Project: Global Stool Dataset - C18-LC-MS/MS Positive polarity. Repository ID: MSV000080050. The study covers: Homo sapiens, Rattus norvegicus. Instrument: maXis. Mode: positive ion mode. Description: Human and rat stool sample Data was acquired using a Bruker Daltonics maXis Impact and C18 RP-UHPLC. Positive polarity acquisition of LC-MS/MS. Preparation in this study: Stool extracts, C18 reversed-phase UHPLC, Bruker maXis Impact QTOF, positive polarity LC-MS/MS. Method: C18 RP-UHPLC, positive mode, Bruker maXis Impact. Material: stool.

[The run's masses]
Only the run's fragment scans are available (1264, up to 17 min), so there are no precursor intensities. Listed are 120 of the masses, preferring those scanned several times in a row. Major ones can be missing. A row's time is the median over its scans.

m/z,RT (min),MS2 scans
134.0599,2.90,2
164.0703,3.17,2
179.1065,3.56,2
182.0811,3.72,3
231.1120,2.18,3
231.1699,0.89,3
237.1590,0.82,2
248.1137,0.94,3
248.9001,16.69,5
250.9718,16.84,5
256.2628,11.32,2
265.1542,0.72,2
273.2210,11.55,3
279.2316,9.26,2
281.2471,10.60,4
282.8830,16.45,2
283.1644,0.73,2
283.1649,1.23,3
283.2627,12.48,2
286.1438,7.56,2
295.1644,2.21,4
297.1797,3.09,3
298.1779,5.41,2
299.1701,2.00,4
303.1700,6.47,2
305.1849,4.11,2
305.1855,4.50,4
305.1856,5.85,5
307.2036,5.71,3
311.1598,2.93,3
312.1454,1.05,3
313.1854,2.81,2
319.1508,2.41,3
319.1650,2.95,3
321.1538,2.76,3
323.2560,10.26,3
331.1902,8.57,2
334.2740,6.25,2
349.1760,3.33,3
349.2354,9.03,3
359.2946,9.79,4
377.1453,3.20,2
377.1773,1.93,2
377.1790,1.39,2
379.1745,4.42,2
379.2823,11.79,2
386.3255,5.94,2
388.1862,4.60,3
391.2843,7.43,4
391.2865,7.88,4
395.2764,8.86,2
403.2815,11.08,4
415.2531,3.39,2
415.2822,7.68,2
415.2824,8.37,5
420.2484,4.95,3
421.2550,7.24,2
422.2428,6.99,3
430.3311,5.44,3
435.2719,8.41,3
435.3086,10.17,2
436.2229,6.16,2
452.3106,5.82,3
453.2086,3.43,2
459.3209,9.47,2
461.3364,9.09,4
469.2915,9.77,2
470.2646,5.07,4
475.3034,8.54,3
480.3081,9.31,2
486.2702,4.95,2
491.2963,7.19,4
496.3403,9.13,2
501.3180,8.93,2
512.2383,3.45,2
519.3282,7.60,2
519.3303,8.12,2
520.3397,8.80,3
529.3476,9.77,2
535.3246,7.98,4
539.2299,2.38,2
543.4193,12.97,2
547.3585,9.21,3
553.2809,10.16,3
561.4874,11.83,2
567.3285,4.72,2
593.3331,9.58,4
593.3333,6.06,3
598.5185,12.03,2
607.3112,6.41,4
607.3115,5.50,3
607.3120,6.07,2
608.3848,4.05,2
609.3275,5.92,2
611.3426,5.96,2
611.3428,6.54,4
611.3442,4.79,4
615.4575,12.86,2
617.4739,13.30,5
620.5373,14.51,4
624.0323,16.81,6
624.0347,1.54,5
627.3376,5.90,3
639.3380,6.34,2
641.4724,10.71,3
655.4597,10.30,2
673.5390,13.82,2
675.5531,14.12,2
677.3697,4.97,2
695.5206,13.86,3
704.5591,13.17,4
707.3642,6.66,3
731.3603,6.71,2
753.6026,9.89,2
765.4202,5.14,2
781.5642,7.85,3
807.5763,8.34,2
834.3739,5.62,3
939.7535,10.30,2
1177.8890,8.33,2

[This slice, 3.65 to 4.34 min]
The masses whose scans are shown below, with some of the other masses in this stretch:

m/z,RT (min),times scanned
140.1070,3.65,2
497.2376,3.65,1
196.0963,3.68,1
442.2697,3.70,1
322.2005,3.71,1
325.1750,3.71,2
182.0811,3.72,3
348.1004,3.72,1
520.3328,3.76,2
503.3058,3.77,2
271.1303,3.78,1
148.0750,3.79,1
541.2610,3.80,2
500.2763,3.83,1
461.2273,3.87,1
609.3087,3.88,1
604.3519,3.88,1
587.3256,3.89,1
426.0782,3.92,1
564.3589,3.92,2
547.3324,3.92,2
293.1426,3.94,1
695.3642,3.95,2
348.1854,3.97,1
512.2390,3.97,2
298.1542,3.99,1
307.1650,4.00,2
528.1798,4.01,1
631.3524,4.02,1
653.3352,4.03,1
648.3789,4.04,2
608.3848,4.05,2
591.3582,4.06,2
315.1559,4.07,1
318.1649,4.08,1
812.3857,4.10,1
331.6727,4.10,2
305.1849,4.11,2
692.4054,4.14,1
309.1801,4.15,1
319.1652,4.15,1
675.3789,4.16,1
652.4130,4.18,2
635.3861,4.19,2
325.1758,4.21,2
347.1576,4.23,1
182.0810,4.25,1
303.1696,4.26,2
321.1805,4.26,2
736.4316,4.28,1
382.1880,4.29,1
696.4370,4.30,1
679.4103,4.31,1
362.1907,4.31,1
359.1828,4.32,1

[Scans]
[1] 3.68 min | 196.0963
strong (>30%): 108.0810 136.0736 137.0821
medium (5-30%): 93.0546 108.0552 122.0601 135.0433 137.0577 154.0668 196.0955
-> Tentative composition C10H14NO3+.

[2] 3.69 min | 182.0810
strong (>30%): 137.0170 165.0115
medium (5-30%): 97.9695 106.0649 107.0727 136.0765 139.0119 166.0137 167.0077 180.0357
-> Tentative composition C9H12NO3+. Much of the strong signal is not assigned to this ion.

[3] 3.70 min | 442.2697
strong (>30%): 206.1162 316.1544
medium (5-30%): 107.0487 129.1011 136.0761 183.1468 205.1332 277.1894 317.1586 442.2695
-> Likely formula C25H35N3O4 ([M+H]+, ion C25H36N3O4+). Confidence 0.78. Class: Phenols. A better scan would help confirm this.
Possible structures for C25H35N3O4 [M+H]+ (probability):
- NCCCCN(CCCNC(=O)CCc1ccc(O)cc1)C(=O)CCc1ccc(O)cc1 (in silico), p=0.11
- O=C(CCc1ccc(O)cc1)NCCCCNCCCNC(=O)CCc1ccc(O)cc1 (in silico), p=0.04
- something else, p=0.85
Peak formulas, by exact mass:
- 107.0487 = C7H7O+
- 129.1011 = C6H13N2O+
- 136.0761 = C8H10NO+
- 205.1332 = C12H17N2O+
- 206.1162 = C12H16NO2+
- 277.1894 = C16H25N2O2+
- 316.1544 = C18H22NO4+
- 442.2695 = precursor

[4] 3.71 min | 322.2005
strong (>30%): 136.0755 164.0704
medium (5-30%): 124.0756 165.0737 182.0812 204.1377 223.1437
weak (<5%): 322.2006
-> Ion formula C18H28NO4+; adduct and structure open. Confidence 0.99.
Peak formulas, by exact mass:
- 124.0756 = C7H10NO+
- 136.0755 = C8H10NO+
- 164.0704 = C9H10NO2+
- 182.0812 = C9H12NO3+
- 204.1377 = C13H18NO+
- 322.2006 = precursor

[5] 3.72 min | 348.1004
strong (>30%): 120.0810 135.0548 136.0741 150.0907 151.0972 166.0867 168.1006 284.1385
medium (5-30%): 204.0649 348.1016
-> [M+H]+ of C16H17N3O4S, probably COc1c(C)cnc(CS(=O)(=O)c2nc3ccc(O)cc3[nH]2)c1C. Confidence 0.74.
Possible structures for C16H17N3O4S [M+H]+ (probability):
- COc1c(C)cnc(CS(=O)(=O)c2nc3ccc(O)cc3[nH]2)c1C, p=0.74
- something else, p=0.26
Peak formulas, by exact mass:
- 120.0810 = C8H10N+
- 135.0548 = C7H7N2O+ (piece *c1nc2ccc(O)cc2[nH]1)
- 136.0741 = C8H10NO+ (piece *c1ncc(C)c(OC)c1C)
- 150.0907 = C9H12NO+ (piece *Cc1ncc(C)c(OC)c1C)
- 166.0867 = C9H12NO2+
- 168.1006 = C9H14NO2+
- 204.0649 = C11H10NO3+
- 284.1385 = C16H18N3O2+ (loss of O2S)
- 348.1016 = precursor

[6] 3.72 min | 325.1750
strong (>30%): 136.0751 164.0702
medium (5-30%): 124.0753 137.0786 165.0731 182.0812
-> Tentative composition C16H25N2O5+. The call may need more than this one scan. Confidence 0.68.
Peak formulas, by exact mass:
- 124.0753 = C7H10NO+
- 136.0751 = C8H10NO+
- 164.0702 = C9H10NO2+
- 182.0812 = C9H12NO3+

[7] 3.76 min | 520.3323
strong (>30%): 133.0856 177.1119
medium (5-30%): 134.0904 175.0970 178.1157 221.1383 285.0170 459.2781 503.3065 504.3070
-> [M+NH4]+ of C22H46O12, probably undecaethylene glycol, OCCOCCOCCOCCOCCOCCOCCOCCOCCOCCOCCO. A better scan would help confirm this. Confidence 0.79.
Possible structures for C22H46O12 [M+NH4]+ (probability):
- undecaethylene glycol, OCCOCCOCCOCCOCCOCCOCCOCCOCCOCCOCCO, p=0.79
- CCOC(O)COCCOCCOCCOCCOCCOCCOCCOCCOCCO, p=0.03
- something else, p=0.18
Peak formulas, by exact mass:
- 133.0856 = C6H13O3+ (piece *CCOCCOCCO)
- 175.0970 = C8H15O4+
- 177.1119 = C8H17O4+ (piece *CCOCCOCCOCCO)
- 221.1383 = C10H21O5+ (piece *CCOCCOCCOCCOCCO)
- 459.2781 = C20H43O11+ (piece *OCCOCCOCCOCCOCCOCCOCCOCCOCCOCCO)
- 503.3065 = C22H47O12+ (loss of NH3)

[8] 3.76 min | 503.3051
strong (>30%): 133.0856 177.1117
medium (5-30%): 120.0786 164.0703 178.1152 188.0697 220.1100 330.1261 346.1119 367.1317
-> Comes out with scan 7, and the two masses fit one molecule, C22H46O12, as [M+NH4]+ there and [M+H]+ here. [M+H]+ of C22H46O12, probably undecaethylene glycol, OCCOCCOCCOCCOCCOCCOCCOCCOCCOCCOCCO. Confidence 0.85.
Possible structures for C22H46O12 [M+H]+ (probability):
- undecaethylene glycol, OCCOCCOCCOCCOCCOCCOCCOCCOCCOCCOCCO, p=0.85
- something else, p=0.15
Peak formulas, by exact mass:
- 133.0856 = C6H13O3+ (piece *CCOCCOCCO)
- 177.1117 = C8H17O4+ (piece *CCOCCOCCOCCO)

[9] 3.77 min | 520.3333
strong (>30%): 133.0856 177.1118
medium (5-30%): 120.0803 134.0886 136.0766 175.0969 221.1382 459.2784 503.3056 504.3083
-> [M+NH4]+ of C22H46O12, probably undecaethylene glycol, OCCOCCOCCOCCOCCOCCOCCOCCOCCOCCOCCO. A better scan would help confirm this. Confidence 0.79.
Possible structures for C22H46O12 [M+NH4]+ (probability):
- undecaethylene glycol, OCCOCCOCCOCCOCCOCCOCCOCCOCCOCCOCCO, p=0.79
- CCOC(O)COCCOCCOCCOCCOCCOCCOCCOCCOCCO, p=0.03
- something else, p=0.18
Peak formulas, by exact mass:
- 133.0856 = C6H13O3+ (piece *CCOCCOCCO)
- 175.0969 = C8H15O4+
- 177.1118 = C8H17O4+ (piece *CCOCCOCCOCCO)
- 221.1382 = C10H21O5+ (piece *CCOCCOCCOCCOCCO)
- 459.2784 = C20H43O11+ (piece *OCCOCCOCCOCCOCCOCCOCCOCCOCCOCCO)
- 503.3056 = C22H47O12+ (loss of NH3)

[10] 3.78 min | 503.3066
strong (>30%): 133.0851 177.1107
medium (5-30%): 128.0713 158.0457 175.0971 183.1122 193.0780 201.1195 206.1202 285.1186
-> Elutes with scan 7, and the two masses fit one molecule, C22H46O12, as [M+NH4]+ there and [M+H]+ here. [M+H]+ of C22H46O12, probably undecaethylene glycol, OCCOCCOCCOCCOCCOCCOCCOCCOCCOCCOCCO. A better scan would help confirm this. Confidence 0.76.
Possible structures for C22H46O12 [M+H]+ (probability):
- undecaethylene glycol, OCCOCCOCCOCCOCCOCCOCCOCCOCCOCCOCCO, p=0.76
- something else, p=0.24
Peak formulas, by exact mass:
- 133.0851 = C6H13O3+ (piece *CCOCCOCCO)
- 175.0971 = C8H15O4+
- 177.1107 = C8H17O4+ (piece *CCOCCOCCOCCO)
- 285.1186 = C10H21O9+

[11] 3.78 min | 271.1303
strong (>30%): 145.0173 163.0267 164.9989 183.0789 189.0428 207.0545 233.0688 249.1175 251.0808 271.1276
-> Unassigned.

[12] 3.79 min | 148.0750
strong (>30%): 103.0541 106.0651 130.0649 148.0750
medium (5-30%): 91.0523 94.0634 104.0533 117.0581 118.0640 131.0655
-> [M+H]+ of C9H9NO, probably O=C1CCc2ccccc2N1. Confidence 0.71.
Possible structures for C9H9NO [M+H]+ (probability):
- O=C1CCc2ccccc2N1, p=0.71
- 1,4-dihydroquinolin-3-ol, OC1=CNc2ccccc2C1, p=0.05
- something else, p=0.24
Peak formulas, by exact mass:
- 103.0541 = C8H7+ (loss of CH3NO)
- 106.0651 = C7H8N+ (loss of C2H2O)
- 118.0640 = C8H8N+ (loss of CH2O)
- 130.0649 = C9H8N+ (loss of H2O)
- 148.0750 = precursor

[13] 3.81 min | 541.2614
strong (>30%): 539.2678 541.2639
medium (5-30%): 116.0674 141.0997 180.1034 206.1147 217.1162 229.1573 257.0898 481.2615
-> Elutes with scan 7, and the two masses fit one molecule, C22H46O12, as [M+NH4]+ there and [M+K]+ here. The ion is then C22H46KO12+.

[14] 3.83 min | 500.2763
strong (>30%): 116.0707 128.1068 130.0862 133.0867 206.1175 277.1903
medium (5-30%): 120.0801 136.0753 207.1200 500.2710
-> Likely formula C27H37N3O6 ([M+H]+, ion C27H38N3O6+). A better scan would help confirm this. Confidence 0.76.
Possible structures for C27H37N3O6 [M+H]+ (probability):
- O=C(CO)NCCCCN(CCCNC(=O)CCc1ccc(O)cc1)C(=O)CCc1ccc(O)cc1 (in silico), p=0.11
- something else, p=0.89
Peak formulas, by exact mass:
- 116.0707 = C5H10NO2+
- 120.0801 = C8H10N+
- 128.1068 = C7H14NO+
- 130.0862 = C6H12NO2+
- 136.0753 = C8H10NO+
- 206.1175 = C12H16NO2+
- 277.1903 = C16H25N2O2+
- 500.2710 = precursor

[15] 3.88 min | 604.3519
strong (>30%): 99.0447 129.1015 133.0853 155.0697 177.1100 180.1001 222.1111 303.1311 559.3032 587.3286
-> Tentative composition C26H54NO14+. A better scan would help confirm this. Confidence 0.75.
Peak formulas, by exact mass:
- 99.0447 = C5H7O2+
- 133.0853 = C6H13O3+
- 155.0697 = C8H11O3+
- 222.1111 = C12H16NO3+
- 587.3286 = C26H51O14+ (loss of NH3)

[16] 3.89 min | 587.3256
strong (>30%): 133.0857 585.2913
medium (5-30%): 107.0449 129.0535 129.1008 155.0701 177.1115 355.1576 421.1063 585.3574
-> Not annotated.

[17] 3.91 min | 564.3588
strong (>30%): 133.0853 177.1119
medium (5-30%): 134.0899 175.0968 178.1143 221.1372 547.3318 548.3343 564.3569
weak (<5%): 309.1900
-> [M+NH4]+ of C24H50O13, probably dodecaethylene glycol, OCCOCCOCCOCCOCCOCCOCCOCCOCCOCCOCCOCCO. Confidence 0.80.
Possible structures for C24H50O13 [M+NH4]+ (probability):
- dodecaethylene glycol, OCCOCCOCCOCCOCCOCCOCCOCCOCCOCCOCCOCCO, p=0.80
- something else, p=0.20
Peak formulas, by exact mass:
- 133.0853 = C6H13O3+ (piece *CCOCCOCCO)
- 175.0968 = C8H15O4+
- 177.1119 = C8H17O4+ (piece *CCOCCOCCOCCO)
- 221.1372 = C10H21O5+ (piece *CCOCCOCCOCCOCCO)
- 309.1900 = C14H29O7+ (piece *CCOCCOCCOCCOCCOCCOCCO)
- 547.3318 = C24H51O13+ (loss of NH3)
- 564.3569 = precursor

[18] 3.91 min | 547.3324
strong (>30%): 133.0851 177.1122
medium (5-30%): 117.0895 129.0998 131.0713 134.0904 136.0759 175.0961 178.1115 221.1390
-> Comes out with scan 17, and the two masses fit one molecule, C24H50O13, as [M+NH4]+ there and [M+H]+ here. [M+H]+ of C24H50O13, probably dodecaethylene glycol, OCCOCCOCCOCCOCCOCCOCCOCCOCCOCCOCCOCCO. Confidence 0.82.
Possible structures for C24H50O13 [M+H]+ (probability):
- dodecaethylene glycol, OCCOCCOCCOCCOCCOCCOCCOCCOCCOCCOCCOCCO, p=0.82
- OCCOCCOCCOCCOCCOCCCCOCCOCCOCCOCCOCCOO, p=0.04
- something else, p=0.14
Peak formulas, by exact mass:
- 117.0895 = C6H13O2+
- 131.0713 = C6H11O3+
- 133.0851 = C6H13O3+ (piece *CCOCCOCCO)
- 175.0961 = C8H15O4+
- 177.1122 = C8H17O4+ (piece *CCOCCOCCOCCO)
- 221.1390 = C10H21O5+ (piece *CCOCCOCCOCCOCCO)

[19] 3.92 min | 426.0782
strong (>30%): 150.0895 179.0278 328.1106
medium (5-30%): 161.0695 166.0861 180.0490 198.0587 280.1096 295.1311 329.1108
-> Likely formula C17H19N3O6S2 ([M+H]+, ion C17H20N3O6S2+). Confidence 0.91.
Peak formulas, by exact mass:
- 161.0695 = C9H9N2O+
- 166.0861 = C9H12NO2+
- 179.0278 = C8H7N2OS+
- 198.0587 = C9H12NO2S+
- 328.1106 = C17H18N3O2S+ (loss of H2O4S)
- 329.1108 = C17H17N2O5+ (loss of H3NOS2)

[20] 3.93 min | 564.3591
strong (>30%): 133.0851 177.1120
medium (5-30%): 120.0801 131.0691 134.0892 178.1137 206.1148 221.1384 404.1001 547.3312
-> [M+NH4]+ of C24H50O13, probably dodecaethylene glycol, OCCOCCOCCOCCOCCOCCOCCOCCOCCOCCOCCOCCO. Confidence 0.79.
Possible structures for C24H50O13 [M+NH4]+ (probability):
- dodecaethylene glycol, OCCOCCOCCOCCOCCOCCOCCOCCOCCOCCOCCOCCO, p=0.79
- something else, p=0.21
Peak formulas, by exact mass:
- 131.0691 = C6H11O3+
- 133.0851 = C6H13O3+ (piece *CCOCCOCCO)
- 177.1120 = C8H17O4+ (piece *CCOCCOCCOCCO)
- 221.1384 = C10H21O5+ (piece *CCOCCOCCOCCOCCO)
- 547.3312 = C24H51O13+ (loss of NH3)

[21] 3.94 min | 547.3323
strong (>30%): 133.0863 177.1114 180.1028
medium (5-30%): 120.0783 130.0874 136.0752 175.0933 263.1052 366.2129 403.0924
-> Appears at about the same time as scan 17, and together they fit one molecule, C24H50O13, as [M+NH4]+ there and [M+H]+ here. That would make the ion C24H51O13+.

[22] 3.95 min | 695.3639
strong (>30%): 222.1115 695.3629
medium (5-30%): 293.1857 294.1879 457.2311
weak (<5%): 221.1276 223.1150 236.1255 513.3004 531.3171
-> Likely formula C37H50N4O9 ([M+H]+, ion C37H51N4O9+). Confidence 0.97. Class: Phenols.
Possible structures for C37H50N4O9 [M+H]+ (probability):
- NCCCN(CCCCN(CCCNC(=O)CCc1ccc(O)c(O)c1)C(=O)CCc1ccc(O)c(O)c1)C(=O)CCc1ccc(O)c(O)c1, p=0.19
- O=C(CCc1ccc(O)c(O)c1)NCCCNCCCCN(CCCNC(=O)CCc1ccc(O)c(O)c1)C(=O)CCc1ccc(O)c(O)c1 (in silico), p=0.19
- something else, p=0.62
Peak formulas, by exact mass:
- 221.1276 = C12H17N2O2+
- 222.1115 = C12H16NO3+
- 293.1857 = C16H25N2O3+
- 695.3629 = precursor

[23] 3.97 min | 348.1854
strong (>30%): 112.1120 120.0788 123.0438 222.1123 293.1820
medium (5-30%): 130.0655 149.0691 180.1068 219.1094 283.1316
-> Fragments with one fitting formula: 130.0655 C9H8N+, 112.1120 C7H14N+. Commonly read as 130.0655 (indole methylene), though other structures fit.

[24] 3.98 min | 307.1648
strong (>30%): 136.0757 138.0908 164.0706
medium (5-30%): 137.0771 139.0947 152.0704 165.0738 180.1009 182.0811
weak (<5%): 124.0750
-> Ion formula C16H23N2O4+; adduct and structure open. Confidence 0.99.
Peak formulas, by exact mass:
- 124.0750 = C7H10NO+
- 136.0757 = C8H10NO+
- 138.0908 = C8H12NO+
- 152.0704 = C8H10NO2+
- 164.0706 = C9H10NO2+
- 182.0811 = C9H12NO3+

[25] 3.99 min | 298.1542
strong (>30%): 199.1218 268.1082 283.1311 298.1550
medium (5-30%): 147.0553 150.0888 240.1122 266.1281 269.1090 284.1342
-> Likely formula C17H19N3O2 ([M+H]+, ion C17H20N3O2+). Confidence 0.89.
Possible structures for C17H19N3O2 [M+H]+ (probability):
- COc1ccc2nc(Cc3ncc(C)c(OC)c3C)[nH]c2c1, p=0.52
- C=C1C(C)=C(OC)C(C)=CN1c1nc2ccc(OC)cc2[nH]1, p=0.16
- COc1ccc2c(c1)=NC(C)(c1ncc(C)c(OC)c1C)N=2, p=0.04
- something else, p=0.28
Peak formulas, by exact mass:
- 147.0553 = C8H7N2O+
- 199.1218 = C13H15N2+ (loss of C4H5NO2)
- 240.1122 = C14H14N3O+ (loss of C3H6O)
- 266.1281 = C16H16N3O+ (loss of CH4O)
- 268.1082 = C15H14N3O2+ (loss of C2H6)
- 298.1550 = precursor

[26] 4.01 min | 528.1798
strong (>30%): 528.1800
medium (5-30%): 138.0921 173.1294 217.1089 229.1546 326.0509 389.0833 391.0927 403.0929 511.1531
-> Precursor loses NH3 to 511.1531. Fragments with one fitting formula: 138.0921 C8H12NO+. Candidate ion formulas, none certain: C23H34N3O7S2+, score 0.08.

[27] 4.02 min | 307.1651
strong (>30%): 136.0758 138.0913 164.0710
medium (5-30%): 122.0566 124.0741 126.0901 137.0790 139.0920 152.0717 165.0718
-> Ion formula C16H23N2O4+; adduct and structure open. A better scan would help confirm this. Confidence 0.97.
Peak formulas, by exact mass:
- 124.0741 = C7H10NO+
- 126.0901 = C7H12NO+
- 136.0758 = C8H10NO+
- 138.0913 = C8H12NO+
- 152.0717 = C8H10NO2+
- 164.0710 = C9H10NO2+

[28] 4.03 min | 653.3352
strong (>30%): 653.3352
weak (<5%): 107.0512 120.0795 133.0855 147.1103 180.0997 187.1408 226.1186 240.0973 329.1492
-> Formula C36H41FN8O3 ([M+H]+), rings plus double bonds: 20. No structure assigned.
Peak formulas, by exact mass:
- 107.0512 = C4H8FO2+
- 120.0795 = C8H10N+
- 240.0973 = C11H10N7+
- 653.3352 = precursor

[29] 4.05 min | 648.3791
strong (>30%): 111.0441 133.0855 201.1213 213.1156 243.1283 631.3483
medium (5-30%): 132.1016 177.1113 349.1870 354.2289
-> Tentative composition C28H58NO15+. A better scan would help confirm this. Confidence 0.76.
Peak formulas, by exact mass:
- 111.0441 = C6H7O2+
- 133.0855 = C6H13O3+
- 177.1113 = C8H17O4+
- 349.1870 = C16H29O8+
- 354.2289 = C19H32NO5+
- 631.3483 = C28H55O15+ (loss of NH3)

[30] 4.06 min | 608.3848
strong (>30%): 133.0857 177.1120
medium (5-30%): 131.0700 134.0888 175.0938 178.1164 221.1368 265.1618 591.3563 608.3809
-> [M+NH4]+ of C26H54O14, probably HO-PEG13-OH, OCCOCCOCCOCCOCCOCCOCCOCCOCCOCCOCCOCCOCCO. Confidence 0.71.
Possible structures for C26H54O14 [M+NH4]+ (probability):
- HO-PEG13-OH, OCCOCCOCCOCCOCCOCCOCCOCCOCCOCCOCCOCCOCCO, p=0.71
- something else, p=0.29
Peak formulas, by exact mass:
- 131.0700 = C6H11O3+
- 133.0857 = C6H13O3+ (piece *CCOCCOCCO)
- 177.1120 = C8H17O4+ (piece *CCOCCOCCOCCO)
- 221.1368 = C10H21O5+ (piece *CCOCCOCCOCCOCCO)
- 265.1618 = C12H25O6+ (piece *CCOCCOCCOCCOCCOCCO)
- 591.3563 = C26H55O14+ (loss of NH3)
- 608.3809 = precursor

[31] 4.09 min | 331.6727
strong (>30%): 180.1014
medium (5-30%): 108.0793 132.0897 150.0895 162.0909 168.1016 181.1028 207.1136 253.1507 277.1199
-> Unknown.

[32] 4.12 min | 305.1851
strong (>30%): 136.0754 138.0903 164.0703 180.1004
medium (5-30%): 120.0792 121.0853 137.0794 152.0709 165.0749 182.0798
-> Likely formula C17H24N2O3 ([M+H]+, ion C17H25N2O3+). A better scan would help confirm this. Confidence 0.72.
Peak formulas, by exact mass:
- 120.0792 = C8H10N+
- 121.0853 = C5H13O3+
- 136.0754 = C8H10NO+
- 138.0903 = C8H12NO+
- 152.0709 = C8H10NO2+
- 164.0703 = C9H10NO2+
- 182.0798 = C9H12NO3+

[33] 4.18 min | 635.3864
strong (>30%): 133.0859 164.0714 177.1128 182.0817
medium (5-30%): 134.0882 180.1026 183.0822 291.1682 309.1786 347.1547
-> [M+H]+ of C28H58O15, probably HO-PEG14-OH, OCCOCCOCCOCCOCCOCCOCCOCCOCCOCCOCCOCCOCCOCCO. Confidence 0.82.
Possible structures for C28H58O15 [M+H]+ (probability):
- HO-PEG14-OH, OCCOCCOCCOCCOCCOCCOCCOCCOCCOCCOCCOCCOCCOCCO, p=0.82
- something else, p=0.18
Peak formulas, by exact mass:
- 133.0859 = C6H13O3+ (piece *CCOCCOCCO)
- 177.1128 = C8H17O4+ (piece *CCOCCOCCOCCO)
- 347.1547 = C12H27O11+

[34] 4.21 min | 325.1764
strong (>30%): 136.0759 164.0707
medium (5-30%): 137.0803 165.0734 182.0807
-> Tentative composition C16H25N2O5+. Another ion of the same compound would help confirm this. Confidence 0.64.
Peak formulas, by exact mass:
- 136.0759 = C8H10NO+
- 164.0707 = C9H10NO2+
- 182.0807 = C9H12NO3+

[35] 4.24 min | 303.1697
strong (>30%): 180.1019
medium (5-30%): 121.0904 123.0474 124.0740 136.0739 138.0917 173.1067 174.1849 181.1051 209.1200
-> Tentative composition C17H23N2O3+. A better scan would help confirm this.

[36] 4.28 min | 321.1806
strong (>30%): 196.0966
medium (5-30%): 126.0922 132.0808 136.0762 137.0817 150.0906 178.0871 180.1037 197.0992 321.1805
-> Tentative composition C17H25N2O4+. Another ion of the same compound would help confirm this. Confidence 0.72.
Peak formulas, by exact mass:
- 126.0922 = C7H12NO+
- 132.0808 = C9H10N+
- 136.0762 = C8H10NO+
- 137.0817 = C5H13O4+
- 150.0906 = C9H12NO+
- 178.0871 = C10H12NO2+
- 196.0966 = C10H14NO3+
- 321.1805 = precursor

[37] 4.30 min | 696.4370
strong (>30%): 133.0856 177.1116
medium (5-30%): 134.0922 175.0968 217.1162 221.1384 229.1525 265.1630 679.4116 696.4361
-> Best structure, with high confidence: HO-PEG15-OH, OCCOCCOCCOCCOCCOCCOCCOCCOCCOCCOCCOCCOCCOCCOCCO (C30H62O16, [M+NH4]+). Confidence 0.93.
Possible structures for C30H62O16 [M+NH4]+ (probability):
- HO-PEG15-OH, OCCOCCOCCOCCOCCOCCOCCOCCOCCOCCOCCOCCOCCOCCOCCO, p=0.93
- something else, p=0.07
Peak formulas, by exact mass:
- 133.0856 = C6H13O3+ (piece *CCOCCOCCO)
- 175.0968 = C8H15O4+
- 177.1116 = C8H17O4+ (piece *CCOCCOCCOCCO)
- 221.1384 = C10H21O5+ (piece *CCOCCOCCOCCOCCO)
- 265.1630 = C12H25O6+ (piece *CCOCCOCCOCCOCCOCCO)
- 679.4116 = C30H63O16+ (loss of NH3)
- 696.4361 = precursor

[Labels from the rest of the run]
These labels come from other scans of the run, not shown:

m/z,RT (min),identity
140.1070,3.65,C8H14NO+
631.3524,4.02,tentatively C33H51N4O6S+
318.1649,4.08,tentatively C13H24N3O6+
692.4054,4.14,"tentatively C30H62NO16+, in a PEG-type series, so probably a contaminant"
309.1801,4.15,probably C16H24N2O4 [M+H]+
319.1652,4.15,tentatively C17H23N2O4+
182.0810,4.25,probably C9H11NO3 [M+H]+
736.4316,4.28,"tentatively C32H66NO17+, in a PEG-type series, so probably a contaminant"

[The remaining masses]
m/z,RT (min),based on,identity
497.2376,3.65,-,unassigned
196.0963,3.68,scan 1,tentatively C10H14NO3+
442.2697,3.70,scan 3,probably C25H35N3O4 [M+H]+
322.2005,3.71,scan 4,C18H28NO4+
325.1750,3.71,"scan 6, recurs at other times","tentatively C16H25N2O5+ (perhaps background, or a peak's tail)"
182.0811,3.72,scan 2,tentatively C9H12NO3+ (the spectrum may be mixed)
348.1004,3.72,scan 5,"likely COc1c(C)cnc(CS(=O)(=O)c2nc3ccc(O)cc3[nH]2)c1C, C16H17N3O4S [M+H]+"
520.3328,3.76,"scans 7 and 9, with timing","probably [M+NH4]+ of the molecule that gives 503.3058 (likely undecaethylene glycol), usually a lab contaminant"
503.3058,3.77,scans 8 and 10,"likely undecaethylene glycol, C22H46O12 [M+H]+, usually a lab contaminant"
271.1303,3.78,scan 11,unassigned
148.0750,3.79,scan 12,"likely O=C1CCc2ccccc2N1, C9H9NO [M+H]+"
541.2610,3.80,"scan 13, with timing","probably [M+K]+ of the molecule that gives 503.3058 (likely undecaethylene glycol), usually a lab contaminant"
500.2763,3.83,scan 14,probably C27H37N3O6 [M+H]+
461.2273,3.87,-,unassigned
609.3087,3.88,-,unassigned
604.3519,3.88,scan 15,"tentatively C26H54NO14+, in a PEG-type series, so probably a contaminant"
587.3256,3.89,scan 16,unassigned
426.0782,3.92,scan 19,probably C17H19N3O6S2 [M+H]+
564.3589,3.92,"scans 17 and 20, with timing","probably [M+NH4]+ of the molecule that gives 547.3324 (likely dodecaethylene glycol), usually a lab contaminant"
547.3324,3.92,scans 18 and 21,"likely dodecaethylene glycol, C24H50O13 [M+H]+, usually a lab contaminant"
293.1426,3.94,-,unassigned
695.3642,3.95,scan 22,probably C37H50N4O9 [M+H]+
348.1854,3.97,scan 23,unassigned
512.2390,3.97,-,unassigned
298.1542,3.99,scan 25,probably C17H19N3O2 [M+H]+
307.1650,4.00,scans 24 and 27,C16H23N2O4+
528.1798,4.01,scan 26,unassigned
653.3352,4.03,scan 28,probably C36H41FN8O3 [M+H]+
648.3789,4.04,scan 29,"tentatively C28H58NO15+, in a PEG-type series, so probably a contaminant"
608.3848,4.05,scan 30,"likely HO-PEG13-OH, C26H54O14 [M+NH4]+, usually a lab contaminant"
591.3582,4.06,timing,"probably [M+H]+ of the molecule that gives 608.3848 (likely HO-PEG13-OH), usually a lab contaminant"
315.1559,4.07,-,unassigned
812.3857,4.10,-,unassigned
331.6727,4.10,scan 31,unassigned
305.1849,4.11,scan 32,probably C17H24N2O3 [M+H]+
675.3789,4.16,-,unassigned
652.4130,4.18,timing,"probably [M+NH4]+ of the molecule that gives 635.3861 (likely HO-PEG14-OH), usually a lab contaminant"
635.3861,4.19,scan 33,"likely HO-PEG14-OH, C28H58O15 [M+H]+, usually a lab contaminant"
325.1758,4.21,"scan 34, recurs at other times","tentatively C16H25N2O5+ (perhaps background, or a peak's tail)"
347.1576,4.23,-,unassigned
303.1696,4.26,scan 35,tentatively C17H23N2O3+
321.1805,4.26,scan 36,tentatively C17H25N2O4+
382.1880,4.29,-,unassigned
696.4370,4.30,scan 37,"HO-PEG15-OH, C30H62O16 [M+NH4]+, usually a lab contaminant"
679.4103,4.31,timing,"probably [M+H]+ of the molecule that gives 696.4370 (HO-PEG15-OH), usually a lab contaminant"
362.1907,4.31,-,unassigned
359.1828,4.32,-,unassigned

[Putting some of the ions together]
- At 3.77 min, 3 masses probably come from one molecule, likely undecaethylene glycol (C22H46O12), usually a lab contaminant: 503.3058 [M+H]+, 520.3328 [M+NH4]+ and 541.2610 [M+K]+.
- At 3.92 min, 2 masses probably come from one molecule, likely dodecaethylene glycol (C24H50O13), usually a lab contaminant: 547.3324 [M+H]+ and 564.3589 [M+NH4]+.
- At 4.05 min, 2 masses probably come from one molecule, likely HO-PEG13-OH (C26H54O14), usually a lab contaminant: 608.3848 [M+NH4]+ and 591.3582 [M+H]+.
- At 4.19 min, 2 masses probably come from one molecule, likely HO-PEG14-OH (C28H58O15), usually a lab contaminant: 635.3861 [M+H]+ and 652.4130 [M+NH4]+.
- At 4.30 min, 2 masses probably come from one molecule, HO-PEG15-OH (C30H62O16), usually a lab contaminant: 696.4370 [M+NH4]+ and 679.4103 [M+H]+.